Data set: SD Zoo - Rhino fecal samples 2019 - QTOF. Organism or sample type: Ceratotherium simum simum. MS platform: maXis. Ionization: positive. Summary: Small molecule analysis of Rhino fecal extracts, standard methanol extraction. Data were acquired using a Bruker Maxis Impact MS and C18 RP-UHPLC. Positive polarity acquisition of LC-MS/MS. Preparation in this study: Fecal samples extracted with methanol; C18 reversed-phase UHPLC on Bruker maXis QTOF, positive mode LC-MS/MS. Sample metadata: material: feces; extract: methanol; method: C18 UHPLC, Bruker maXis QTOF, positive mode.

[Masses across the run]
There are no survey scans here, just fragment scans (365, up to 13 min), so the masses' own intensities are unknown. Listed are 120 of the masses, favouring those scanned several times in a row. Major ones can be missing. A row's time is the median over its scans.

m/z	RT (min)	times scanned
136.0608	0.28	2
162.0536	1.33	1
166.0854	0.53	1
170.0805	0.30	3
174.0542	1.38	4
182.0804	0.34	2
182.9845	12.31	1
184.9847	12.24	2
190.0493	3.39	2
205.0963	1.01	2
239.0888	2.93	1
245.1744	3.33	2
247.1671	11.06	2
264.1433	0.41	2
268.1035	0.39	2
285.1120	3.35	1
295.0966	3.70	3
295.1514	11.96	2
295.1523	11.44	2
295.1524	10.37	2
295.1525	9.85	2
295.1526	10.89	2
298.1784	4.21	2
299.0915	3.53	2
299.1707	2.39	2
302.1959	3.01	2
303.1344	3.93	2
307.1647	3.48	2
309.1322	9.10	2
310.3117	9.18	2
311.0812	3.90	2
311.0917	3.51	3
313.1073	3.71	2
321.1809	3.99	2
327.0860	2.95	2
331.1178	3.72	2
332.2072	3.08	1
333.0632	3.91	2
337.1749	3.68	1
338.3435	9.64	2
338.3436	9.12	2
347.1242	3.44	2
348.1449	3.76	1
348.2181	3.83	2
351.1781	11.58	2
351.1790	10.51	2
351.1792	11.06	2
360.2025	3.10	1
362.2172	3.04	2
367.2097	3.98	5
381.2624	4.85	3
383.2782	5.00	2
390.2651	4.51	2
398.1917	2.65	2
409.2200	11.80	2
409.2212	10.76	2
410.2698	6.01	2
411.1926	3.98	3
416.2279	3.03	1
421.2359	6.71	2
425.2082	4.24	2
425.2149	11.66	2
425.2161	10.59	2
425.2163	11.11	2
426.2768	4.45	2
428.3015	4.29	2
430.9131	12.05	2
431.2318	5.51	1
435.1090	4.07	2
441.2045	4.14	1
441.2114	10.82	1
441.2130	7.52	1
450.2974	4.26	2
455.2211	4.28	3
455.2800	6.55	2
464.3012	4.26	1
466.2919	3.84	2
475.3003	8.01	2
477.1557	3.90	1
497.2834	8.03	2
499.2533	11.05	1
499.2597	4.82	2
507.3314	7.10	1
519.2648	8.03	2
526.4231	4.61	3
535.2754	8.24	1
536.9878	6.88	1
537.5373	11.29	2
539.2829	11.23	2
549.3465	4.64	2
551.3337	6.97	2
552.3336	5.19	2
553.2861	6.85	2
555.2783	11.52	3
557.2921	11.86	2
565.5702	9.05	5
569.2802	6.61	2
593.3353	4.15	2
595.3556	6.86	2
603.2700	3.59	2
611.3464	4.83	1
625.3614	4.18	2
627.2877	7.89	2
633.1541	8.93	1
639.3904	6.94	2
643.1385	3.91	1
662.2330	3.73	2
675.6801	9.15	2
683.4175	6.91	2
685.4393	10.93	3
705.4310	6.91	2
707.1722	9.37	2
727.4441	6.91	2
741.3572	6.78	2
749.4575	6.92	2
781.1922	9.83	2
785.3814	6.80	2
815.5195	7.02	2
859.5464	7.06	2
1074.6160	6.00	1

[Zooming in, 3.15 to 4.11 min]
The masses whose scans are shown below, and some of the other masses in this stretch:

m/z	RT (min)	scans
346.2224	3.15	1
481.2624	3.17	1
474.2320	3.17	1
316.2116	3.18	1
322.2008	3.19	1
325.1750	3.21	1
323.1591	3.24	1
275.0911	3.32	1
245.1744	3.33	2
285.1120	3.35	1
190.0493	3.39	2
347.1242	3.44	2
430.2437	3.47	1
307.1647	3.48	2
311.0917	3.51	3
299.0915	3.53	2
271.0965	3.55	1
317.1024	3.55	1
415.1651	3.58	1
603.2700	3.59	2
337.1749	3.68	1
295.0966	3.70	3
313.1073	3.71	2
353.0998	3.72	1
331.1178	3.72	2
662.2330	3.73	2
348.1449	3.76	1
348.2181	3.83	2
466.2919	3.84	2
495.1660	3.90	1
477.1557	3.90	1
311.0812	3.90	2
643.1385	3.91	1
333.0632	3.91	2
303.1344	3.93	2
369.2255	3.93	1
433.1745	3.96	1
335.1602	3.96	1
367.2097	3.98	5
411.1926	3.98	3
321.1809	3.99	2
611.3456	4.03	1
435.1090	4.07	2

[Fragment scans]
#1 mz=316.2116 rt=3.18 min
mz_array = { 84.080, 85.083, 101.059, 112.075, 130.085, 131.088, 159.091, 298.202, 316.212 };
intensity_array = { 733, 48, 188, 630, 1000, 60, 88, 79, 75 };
Ion formula probably C16H30NO5+. Confidence 0.82.
Assigned peaks: 84.080 = C5H10N+; 101.059 = C5H9O2+; 112.075 = C6H10NO+; 130.085 = C6H12NO2+; 298.202 = C16H28NO4+ (H2O lost); 316.212 = C16H30NO5+ (precursor)

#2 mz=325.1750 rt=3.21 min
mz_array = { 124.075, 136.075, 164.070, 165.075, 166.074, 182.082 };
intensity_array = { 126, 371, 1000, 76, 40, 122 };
Ion formula probably C16H25N2O5+. This scan alone may not settle the call. Confidence 0.85.
Assigned peaks: 124.075 = C7H10NO+; 136.075 = C8H10NO+; 164.070 = C9H10NO2+; 182.082 = C9H12NO3+

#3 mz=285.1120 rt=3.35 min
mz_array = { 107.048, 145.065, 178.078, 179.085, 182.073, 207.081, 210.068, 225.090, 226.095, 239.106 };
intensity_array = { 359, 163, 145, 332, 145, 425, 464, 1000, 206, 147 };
Ion C17H17O4+, likely [M+H]+ of C17H16O4; structure open. Confidence 0.74.
Assigned peaks: 107.048 = C7H7O+; 145.065 = C10H9O+; 179.085 = C14H11+; 207.081 = C15H11O+ (C2H6O3 lost); 225.090 = C15H13O2+ (C2H4O2 lost); 239.106 = C16H15O2+ (CH2O2 lost)

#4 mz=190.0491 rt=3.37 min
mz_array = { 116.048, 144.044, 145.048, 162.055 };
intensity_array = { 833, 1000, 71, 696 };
Ion C10H8NO3+, likely [M+H]+ of C10H7NO3; structure open. Confidence 0.88.
Assigned peaks: 116.048 = C8H6N+ (C2H2O3 lost); 144.044 = C9H6NO+ (CH2O2 lost); 162.055 = C9H8NO2+ (CO lost)
Possible structures for C10H7NO3 [M+H]+ (probability): Kynurenic acid, O=C(O)c1cc(=O)c2ccccc2[nH]1, p=23%; 8-hydroxy-2-quinolinecarboxylic acid, O=C(O)c1ccc2cccc(O)c2n1, p=4%; something else, p=73%

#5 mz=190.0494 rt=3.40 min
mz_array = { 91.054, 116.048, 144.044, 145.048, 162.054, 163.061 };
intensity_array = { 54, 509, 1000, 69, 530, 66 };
[M+H]+ of C10H7NO3, probably Kynurenic acid, O=C(O)c1cc(=O)c2ccccc2[nH]1. Confidence 0.89. Class: Quinolines and derivatives.
Assigned peaks: 91.054 = C7H7+ (C3HNO3 lost); 116.048 = C8H6N+ (C2H2O3 lost); 144.044 = C9H6NO+ (CH2O2 lost); 162.054 = C9H8NO2+ (CO lost)
Possible structures for C10H7NO3 [M+H]+ (probability): Kynurenic acid, O=C(O)c1cc(=O)c2ccccc2[nH]1, p=89%; something else, p=11%

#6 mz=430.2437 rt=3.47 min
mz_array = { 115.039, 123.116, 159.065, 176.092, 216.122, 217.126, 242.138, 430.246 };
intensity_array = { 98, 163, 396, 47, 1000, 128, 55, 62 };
[M+H]+ of C21H35NO8, probably COC(=O)CCC(=O)OCCN1C(C)(C)CC(OC(=O)CCC(=O)OC)CC1(C)C. Confidence 0.77. Class: Carboxylic acids and derivatives.
Assigned peaks: 115.039 = C5H7O3+ from *C(=O)CCC(=O)OC; 123.116 = C9H15+; 159.065 = C7H11O4+ from *CCOC(=O)CCC(=O)OC; 176.092 = C7H14NO4+; 216.122 = C10H18NO4+; 242.138 = C12H20NO4+; 430.246 = C21H36NO8+ (precursor)
Possible structures for C21H35NO8 [M+H]+ (probability): COC(=O)CCC(=O)OCCN1C(C)(C)CC(OC(=O)CCC(=O)OC)CC1(C)C, p=77%; something else, p=23%

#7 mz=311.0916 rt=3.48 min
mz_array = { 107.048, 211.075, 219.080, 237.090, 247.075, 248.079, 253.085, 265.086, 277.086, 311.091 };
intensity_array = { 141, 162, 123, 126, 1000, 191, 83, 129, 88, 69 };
Ion C18H15O5+, likely [M+H]+ of C18H14O5; structure open. Confidence 0.88.
Assigned peaks: 107.048 = C7H7O+; 211.075 = C14H11O2+; 219.080 = C16H11O+ (C2H4O4 lost); 237.090 = C16H13O2+ (C2H2O3 lost); 247.075 = C17H11O2+ (CH2O2 + H2O lost); 253.085 = C16H13O3+ (C2H2O2 lost); 265.086 = C17H13O3+ (CH2O2 lost); 311.091 = C18H15O5+ (precursor)

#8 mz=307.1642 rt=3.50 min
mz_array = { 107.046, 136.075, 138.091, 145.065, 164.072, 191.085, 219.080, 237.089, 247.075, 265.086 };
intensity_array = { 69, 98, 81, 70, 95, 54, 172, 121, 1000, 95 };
Ion formula C16H23N2O4+; adduct and structure open. This scan alone may not settle the call. Much of the strong signal is not assigned to this ion.

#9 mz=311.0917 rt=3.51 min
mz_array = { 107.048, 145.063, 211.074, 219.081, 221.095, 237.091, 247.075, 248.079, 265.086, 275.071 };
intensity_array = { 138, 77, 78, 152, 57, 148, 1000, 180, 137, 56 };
Ion C18H15O5+, likely [M+H]+ of C18H14O5; structure open. Confidence 0.88.
Assigned peaks: 107.048 = C7H7O+; 145.063 = C10H9O+; 211.074 = C14H11O2+; 219.081 = C16H11O+ (C2H4O4 lost); 221.095 = C16H13O+ (C2H2O4 lost); 237.091 = C16H13O2+ (C2H2O3 lost); 247.075 = C17H11O2+ (CH2O2 + H2O lost); 265.086 = C17H13O3+ (CH2O2 lost); 275.071 = C18H11O3+ (2 H2O lost)

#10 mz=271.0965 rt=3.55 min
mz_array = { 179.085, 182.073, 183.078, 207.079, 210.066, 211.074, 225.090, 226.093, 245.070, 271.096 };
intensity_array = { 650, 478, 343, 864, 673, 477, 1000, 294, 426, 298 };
Ion C16H15O4+, likely [M+H]+ of C16H14O4; structure open. Confidence 0.88.
Assigned peaks: 179.085 = C14H11+ (C2H4O4 lost); 183.078 = C13H11O+ (C3H4O3 lost); 207.079 = C15H11O+ (CH2O2 + H2O lost); 211.074 = C14H11O2+ (C2H4O2 lost); 225.090 = C15H13O2+ (CH2O2 lost); 271.096 = C16H15O4+ (precursor)

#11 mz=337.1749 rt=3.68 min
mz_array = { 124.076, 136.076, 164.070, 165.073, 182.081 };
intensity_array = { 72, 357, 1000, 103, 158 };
Ion formula probably C17H25N2O5+. Confidence 0.54.
Assigned peaks: 124.076 = C7H10NO+; 136.076 = C8H10NO+; 164.070 = C9H10NO2+; 182.081 = C9H12NO3+

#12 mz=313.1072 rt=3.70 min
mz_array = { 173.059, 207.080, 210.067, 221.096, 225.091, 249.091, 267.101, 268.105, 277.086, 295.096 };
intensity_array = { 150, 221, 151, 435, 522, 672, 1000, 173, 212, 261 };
Ion C18H17O5+, likely [M+H]+ of C18H16O5; structure open. Confidence 0.90.
Assigned peaks: 173.059 = C11H9O2+; 207.080 = C15H11O+; 221.096 = C16H13O+ (C2H4O4 lost); 225.091 = C15H13O2+ (C3H4O3 lost); 249.091 = C17H13O2+ (CH2O2 + H2O lost); 267.101 = C17H15O3+ (CH2O2 lost); 277.086 = C18H13O3+ (2 H2O lost); 295.096 = C18H15O4+ (H2O lost)

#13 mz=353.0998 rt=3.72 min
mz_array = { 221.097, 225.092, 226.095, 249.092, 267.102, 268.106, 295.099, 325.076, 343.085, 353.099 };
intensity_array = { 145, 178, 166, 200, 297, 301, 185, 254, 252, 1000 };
Ion formula probably C18H18NaO6+. This scan alone may not settle the call. Confidence 0.68.
Assigned peaks: 221.097 = C16H13O+; 225.092 = C15H13O2+; 249.092 = C17H13O2+; 267.102 = C17H15O3+ (CH3NaO3 lost); 295.099 = C18H15O4+; 353.099 = C18H18NaO6+ (precursor)

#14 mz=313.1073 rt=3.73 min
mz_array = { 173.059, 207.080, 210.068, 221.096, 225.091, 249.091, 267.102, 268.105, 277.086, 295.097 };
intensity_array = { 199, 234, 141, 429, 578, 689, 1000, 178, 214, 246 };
Ion C18H17O5+, likely [M+H]+ of C18H16O5; structure open. Confidence 0.90.
Assigned peaks: 173.059 = C11H9O2+; 207.080 = C15H11O+; 221.096 = C16H13O+ (C2H4O4 lost); 225.091 = C15H13O2+ (C3H4O3 lost); 249.091 = C17H13O2+ (CH2O2 + H2O lost); 267.102 = C17H15O3+ (CH2O2 lost); 277.086 = C18H13O3+ (2 H2O lost); 295.097 = C18H15O4+ (H2O lost)

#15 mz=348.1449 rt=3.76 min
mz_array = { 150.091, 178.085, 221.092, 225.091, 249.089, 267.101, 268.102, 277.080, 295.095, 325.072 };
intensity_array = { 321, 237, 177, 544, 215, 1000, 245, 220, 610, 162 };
Ion formula probably C18H22NO6+. Confidence 0.81.
Assigned peaks: 150.091 = C9H12NO+; 178.085 = C10H12NO2+; 225.091 = C15H13O2+; 249.089 = C17H13O2+; 267.101 = C17H15O3+; 295.095 = C18H15O4+ (2 H2O + NH3 lost)

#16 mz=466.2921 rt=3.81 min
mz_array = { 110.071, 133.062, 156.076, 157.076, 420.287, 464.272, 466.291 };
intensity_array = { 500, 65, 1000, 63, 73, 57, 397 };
Ion formula probably C24H40N3O6+. Confidence 0.62.
Assigned peaks: 110.071 = C5H8N3+; 133.062 = C4H9N2O3+; 156.076 = C6H10N3O2+; 420.287 = C23H38N3O4+ (CH2O2 lost); 466.291 = C24H40N3O6+ (precursor)

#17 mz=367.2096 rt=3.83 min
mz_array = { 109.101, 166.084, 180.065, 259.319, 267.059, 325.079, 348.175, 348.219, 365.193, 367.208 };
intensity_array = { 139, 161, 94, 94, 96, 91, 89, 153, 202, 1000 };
Ion formula probably C18H32NaO6+. This scan alone may not settle the call.

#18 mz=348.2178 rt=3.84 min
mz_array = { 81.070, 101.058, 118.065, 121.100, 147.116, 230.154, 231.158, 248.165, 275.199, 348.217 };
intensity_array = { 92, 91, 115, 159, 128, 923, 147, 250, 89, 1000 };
Ion formula probably C20H30NO4+. This scan alone may not settle the call. Confidence 0.83.
Assigned peaks: 81.070 = C6H9+; 101.058 = C5H9O2+; 118.065 = C8H8N+; 121.100 = C9H13+; 147.116 = C11H15+; 230.154 = C15H20NO+; 248.165 = C15H22NO2+; 275.199 = C18H27O2+ (C2H3NO2 lost); 348.217 = C20H30NO4+ (precursor)

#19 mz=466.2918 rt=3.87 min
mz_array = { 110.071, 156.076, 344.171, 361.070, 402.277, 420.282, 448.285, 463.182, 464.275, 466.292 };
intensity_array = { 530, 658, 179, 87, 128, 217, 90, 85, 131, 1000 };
Ion C24H40N3O6+, likely [M+H]+ of C24H39N3O6; structure open. Confidence 0.73. Class: Carboxylic acids and derivatives. This scan alone may not settle the call.
Assigned peaks: 110.071 = C5H8N3+; 156.076 = C6H10N3O2+; 402.277 = C23H36N3O3+ (CH2O2 + H2O lost); 420.282 = C23H38N3O4+ (CH2O2 lost); 466.292 = C24H40N3O6+ (precursor)

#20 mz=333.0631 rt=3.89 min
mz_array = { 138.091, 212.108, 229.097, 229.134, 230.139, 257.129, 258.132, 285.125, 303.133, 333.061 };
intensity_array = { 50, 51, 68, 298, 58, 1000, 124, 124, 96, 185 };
Ion formula C12H14N4NaO4S+; adduct and structure open. This ion alone may not settle the call. Much of the strong signal is not assigned to this ion.

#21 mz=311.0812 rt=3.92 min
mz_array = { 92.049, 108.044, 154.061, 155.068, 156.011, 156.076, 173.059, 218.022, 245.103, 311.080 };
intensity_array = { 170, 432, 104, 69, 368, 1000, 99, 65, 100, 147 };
[M+H]+ of C12H14N4O4S, probably Sulfadimethoxine, COc1cc(NS(=O)(=O)c2ccc(N)cc2)nc(OC)n1. Confidence 0.79. Class: Benzene and substituted derivatives.
Assigned peaks: 92.049 = C6H6N+ from *c1ccc(N)cc1; 108.044 = C6H6NO+; 154.061 = C6H8N3O2+ from *Nc1cc(OC)nc(OC)n1; 156.011 = C6H6NO2S+ from *S(=O)(=O)c1ccc(N)cc1; 156.076 = C6H10N3O2+ from *Nc1cc(OC)nc(OC)n1; 218.022 = C6H8N3O4S+ from *S(=O)(=O)Nc1cc(OC)nc(OC)n1; 245.103 = C12H13N4O2+ (H2O2S lost); 311.080 = C12H15N4O4S+ (precursor)
Possible structures for C12H14N4O4S [M+H]+ (probability): Sulfadimethoxine, COc1cc(NS(=O)(=O)c2ccc(N)cc2)nc(OC)n1, p=79%; sulphamoprine, COc1cc(OC)nc(NS(=O)(=O)c2ccc(N)cc2)n1, p=9%; Sulfadoxine, COc1ncnc(NS(=O)(=O)c2ccc(N)cc2)c1OC, p=5%; something else, p=7%

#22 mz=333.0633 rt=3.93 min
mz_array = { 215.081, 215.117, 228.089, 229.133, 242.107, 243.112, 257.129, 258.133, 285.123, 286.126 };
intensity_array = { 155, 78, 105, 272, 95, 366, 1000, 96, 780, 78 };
Comes out with scan 21, and together they fit one molecule, C12H14N4O4S, as [M+H]+ there and [M+Na]+ here. So this ion is probably C12H14N4NaO4S+.

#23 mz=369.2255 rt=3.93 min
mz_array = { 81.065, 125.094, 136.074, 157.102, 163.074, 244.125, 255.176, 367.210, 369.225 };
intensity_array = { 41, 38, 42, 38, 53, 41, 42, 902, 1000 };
Ion formula probably C18H34NaO6+. This scan alone may not settle the call.

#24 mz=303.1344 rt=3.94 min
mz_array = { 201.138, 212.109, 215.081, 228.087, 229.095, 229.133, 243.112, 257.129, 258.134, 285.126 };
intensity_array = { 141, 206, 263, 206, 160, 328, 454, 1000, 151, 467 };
Ion C16H19N2O4+, likely [M+H]+ of C16H18N2O4; structure open. Confidence 0.78.
Assigned peaks: 201.138 = C13H17N2+; 215.081 = C12H11N2O2+ (C4H8O2 lost); 229.095 = C13H13N2O2+ (C3H6O2 lost); 229.133 = C14H17N2O+ (C2H2O3 lost); 243.112 = C14H15N2O2+ (C2H4O2 lost); 257.129 = C15H17N2O2+ (CH2O2 lost)

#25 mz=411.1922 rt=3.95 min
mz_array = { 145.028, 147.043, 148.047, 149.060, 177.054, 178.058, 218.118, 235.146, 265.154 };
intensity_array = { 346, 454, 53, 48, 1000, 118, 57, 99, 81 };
[M+H]+ of C23H26N2O5, probably COc1cc(C=CC(=O)NCCCCNC(=O)C=Cc2ccc(O)cc2)ccc1O. Confidence 0.72. Class: Cinnamic acids and derivatives.
Assigned peaks: 145.028 = C9H5O2+; 147.043 = C9H7O2+ coumaroyl acylium; 149.060 = C9H9O2+; 177.054 = C10H9O3+ feruloyl acylium; 218.118 = C13H16NO2+ from *CCCCNC(=O)C=Cc1ccc(O)cc1; 265.154 = C14H21N2O3+
Possible structures for C23H26N2O5 [M+H]+ (probability): COc1cc(C=CC(=O)NCCCCNC(=O)C=Cc2ccc(O)cc2)ccc1O, p=72%; Coumaroyl feruloylputrescine, COc1cc(C=CC(=O)N(CCCCN)C(=O)C=Cc2ccc(O)cc2)ccc1O, p=4%; something else, p=24%

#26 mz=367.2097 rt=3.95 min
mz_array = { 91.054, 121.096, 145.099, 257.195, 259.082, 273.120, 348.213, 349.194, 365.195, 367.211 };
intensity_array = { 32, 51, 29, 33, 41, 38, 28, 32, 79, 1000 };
Ion formula probably C18H32NaO6+. This scan alone may not settle the call.

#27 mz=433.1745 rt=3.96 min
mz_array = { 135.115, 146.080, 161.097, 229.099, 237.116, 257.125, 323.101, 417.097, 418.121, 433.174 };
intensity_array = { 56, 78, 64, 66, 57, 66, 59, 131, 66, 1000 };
Elutes with scan 25, and the two masses fit one molecule, C23H26N2O5, as [M+H]+ there and [M+Na]+ here. That would make the ion C23H26N2NaO5+.
Assigned peaks: 146.080 = C6H12NO3+; 161.097 = C11H13O+; 433.174 = C23H26N2NaO5+ (precursor)

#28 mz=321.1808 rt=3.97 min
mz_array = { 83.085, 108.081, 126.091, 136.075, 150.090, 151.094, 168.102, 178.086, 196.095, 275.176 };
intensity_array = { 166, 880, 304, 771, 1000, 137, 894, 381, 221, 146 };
Ion C17H25N2O4+, likely [M+H]+ of C17H24N2O4; structure open. Confidence 0.90.
Assigned peaks: 83.085 = C6H11+; 108.081 = C7H10N+; 126.091 = C7H12NO+; 136.075 = C8H10NO+; 150.090 = C9H12NO+; 168.102 = C9H14NO2+; 178.086 = C10H12NO2+; 196.095 = C10H14NO3+; 275.176 = C16H23N2O2+ (CH2O2 lost)

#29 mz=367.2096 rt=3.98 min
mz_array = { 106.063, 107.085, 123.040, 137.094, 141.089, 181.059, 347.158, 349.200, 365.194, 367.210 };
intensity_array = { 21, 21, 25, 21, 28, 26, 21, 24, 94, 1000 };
Ion formula probably C18H32NaO6+. This scan alone may not settle the call.

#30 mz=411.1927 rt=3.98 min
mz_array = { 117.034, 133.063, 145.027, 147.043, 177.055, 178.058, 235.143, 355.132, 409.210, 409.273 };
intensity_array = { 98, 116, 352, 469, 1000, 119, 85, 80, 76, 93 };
[M+H]+ of C23H26N2O5, probably COc1cc(C=CC(=O)NCCCCNC(=O)C=Cc2ccc(O)cc2)ccc1O. Confidence 0.75. Class: Cinnamic acids and derivatives.
Assigned peaks: 117.034 = C8H5O+; 133.063 = C9H9O+; 145.027 = C9H5O2+; 147.043 = C9H7O2+ coumaroyl acylium; 177.055 = C10H9O3+ feruloyl acylium; 235.143 = C13H19N2O2+ from *NCCCCNC(=O)C=Cc1ccc(O)cc1
Possible structures for C23H26N2O5 [M+H]+ (probability): COc1cc(C=CC(=O)NCCCCNC(=O)C=Cc2ccc(O)cc2)ccc1O, p=75%; something else, p=25%

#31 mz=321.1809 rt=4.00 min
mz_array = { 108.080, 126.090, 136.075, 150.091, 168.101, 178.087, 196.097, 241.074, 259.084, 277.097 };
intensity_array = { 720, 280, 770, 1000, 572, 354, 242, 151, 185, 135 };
Ion C17H25N2O4+, likely [M+H]+ of C17H24N2O4; structure open. Confidence 0.88.
Assigned peaks: 108.080 = C7H10N+; 126.090 = C7H12NO+; 136.075 = C8H10NO+; 150.091 = C9H12NO+; 168.101 = C9H14NO2+; 178.087 = C10H12NO2+; 196.097 = C10H14NO3+

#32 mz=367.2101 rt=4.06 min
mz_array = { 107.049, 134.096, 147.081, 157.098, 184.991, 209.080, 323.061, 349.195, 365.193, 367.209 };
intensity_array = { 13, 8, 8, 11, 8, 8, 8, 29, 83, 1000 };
Ion formula probably C18H32NaO6+. This scan alone may not settle the call.

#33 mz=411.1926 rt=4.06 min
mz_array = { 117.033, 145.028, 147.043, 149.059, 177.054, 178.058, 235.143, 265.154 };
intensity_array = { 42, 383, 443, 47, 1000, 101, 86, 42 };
[M+H]+ of C23H26N2O5, probably COc1cc(C=CC(=O)NCCCCNC(=O)C=Cc2ccc(O)cc2)ccc1O. Confidence 0.72. Class: Cinnamic acids and derivatives.
Assigned peaks: 117.033 = C8H5O+; 145.028 = C9H5O2+; 147.043 = C9H7O2+ coumaroyl acylium; 149.059 = C9H9O2+; 177.054 = C10H9O3+ feruloyl acylium; 235.143 = C13H19N2O2+ from *NCCCCNC(=O)C=Cc1ccc(O)cc1; 265.154 = C14H21N2O3+
Possible structures for C23H26N2O5 [M+H]+ (probability): COc1cc(C=CC(=O)NCCCCNC(=O)C=Cc2ccc(O)cc2)ccc1O, p=72%; Coumaroyl feruloylputrescine, COc1cc(C=CC(=O)N(CCCCN)C(=O)C=Cc2ccc(O)cc2)ccc1O, p=4%; something else, p=24%

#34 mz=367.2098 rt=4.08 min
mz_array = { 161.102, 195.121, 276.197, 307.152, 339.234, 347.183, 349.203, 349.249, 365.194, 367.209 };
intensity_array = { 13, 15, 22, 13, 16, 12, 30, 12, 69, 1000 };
Ion formula probably C18H32NaO6+. This scan alone may not settle the call.

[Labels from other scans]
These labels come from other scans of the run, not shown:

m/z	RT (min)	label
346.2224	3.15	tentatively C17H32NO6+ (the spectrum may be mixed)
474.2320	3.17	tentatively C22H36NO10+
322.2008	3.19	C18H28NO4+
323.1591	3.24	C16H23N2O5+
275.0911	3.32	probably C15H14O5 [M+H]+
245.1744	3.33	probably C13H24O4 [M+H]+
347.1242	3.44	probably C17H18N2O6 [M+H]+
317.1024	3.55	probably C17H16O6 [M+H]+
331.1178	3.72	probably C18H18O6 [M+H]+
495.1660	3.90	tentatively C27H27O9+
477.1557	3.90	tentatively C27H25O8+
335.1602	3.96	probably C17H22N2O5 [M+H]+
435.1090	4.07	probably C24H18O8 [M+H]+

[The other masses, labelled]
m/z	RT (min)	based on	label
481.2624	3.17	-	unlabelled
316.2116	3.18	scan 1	tentatively C16H30NO5+
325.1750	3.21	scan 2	tentatively C16H25N2O5+
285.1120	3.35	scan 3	probably C17H16O4 [M+H]+
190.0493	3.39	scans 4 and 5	likely Kynurenic acid, C10H7NO3 [M+H]+
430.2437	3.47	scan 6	likely COC(=O)CCC(=O)OCCN1C(C)(C)CC(OC(=O)CCC(=O)OC)CC1(C)C, C21H35NO8 [M+H]+, usually a lab contaminant
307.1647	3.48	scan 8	probably C16H23N2O4+ (the spectrum may be mixed)
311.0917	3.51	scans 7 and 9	probably C18H14O5 [M+H]+
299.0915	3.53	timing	probably [M+H-H2O]+ of the molecule that gives 317.1024 (C17H16O6)
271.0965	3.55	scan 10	probably C16H14O4 [M+H]+
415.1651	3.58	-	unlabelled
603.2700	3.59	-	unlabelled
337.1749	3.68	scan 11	tentatively C17H25N2O5+
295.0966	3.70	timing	probably [M+H-2H2O]+ of the molecule that gives 331.1178 (C18H18O6)
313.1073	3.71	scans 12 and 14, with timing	probably [M+H-H2O]+ of the molecule that gives 331.1178 (C18H18O6)
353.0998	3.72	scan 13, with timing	probably [M+Na]+ of the molecule that gives 331.1178 (C18H18O6)
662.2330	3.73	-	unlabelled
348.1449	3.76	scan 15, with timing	probably [M+NH4]+ of the molecule that gives 331.1178 (C18H18O6)
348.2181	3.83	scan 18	tentatively C20H30NO4+
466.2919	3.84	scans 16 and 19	probably C24H39N3O6 [M+H]+
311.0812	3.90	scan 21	likely Sulfadimethoxine, C12H14N4O4S [M+H]+, often an added standard
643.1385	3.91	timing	probably [2M+Na]+ of the molecule that gives 311.0812 (likely Sulfadimethoxine), often an added standard
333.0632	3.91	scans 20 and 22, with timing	probably [M+Na]+ of the molecule that gives 311.0812 (likely Sulfadimethoxine), often an added standard
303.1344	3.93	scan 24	probably C16H18N2O4 [M+H]+
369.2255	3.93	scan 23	tentatively C18H34NaO6+
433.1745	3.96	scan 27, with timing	probably [M+Na]+ of the molecule that gives 411.1926 (C23H26N2O5)
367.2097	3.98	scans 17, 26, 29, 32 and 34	tentatively C18H32NaO6+
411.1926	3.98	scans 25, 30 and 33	likely COc1cc(C=CC(=O)NCCCCNC(=O)C=Cc2ccc(O)cc2)ccc1O, C23H26N2O5 [M+H]+
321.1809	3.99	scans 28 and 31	probably C17H24N2O4 [M+H]+
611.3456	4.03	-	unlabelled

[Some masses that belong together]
- At 3.55 min, 2 masses probably come from one molecule, C17H16O6: 317.1024 [M+H]+ and 299.0915 [M+H-H2O]+.
- At 3.72 min, 5 masses probably come from one molecule, C18H18O6: 331.1178 [M+H]+, 353.0998 [M+Na]+, 348.1449 [M+NH4]+, 313.1073 [M+H-H2O]+ and 295.0966 [M+H-2H2O]+.
- At 3.90 min, 3 masses probably come from one molecule, likely Sulfadimethoxine (C12H14N4O4S), often an added standard: 311.0812 [M+H]+, 333.0632 [M+Na]+ and 643.1385 [2M+Na]+.
- At 3.98 min, 2 masses probably come from one molecule, likely COc1cc(C=CC(=O)NCCCCNC(=O)C=Cc2ccc(O)cc2)ccc1O (C23H26N2O5): 411.1926 [M+H]+ and 433.1745 [M+Na]+.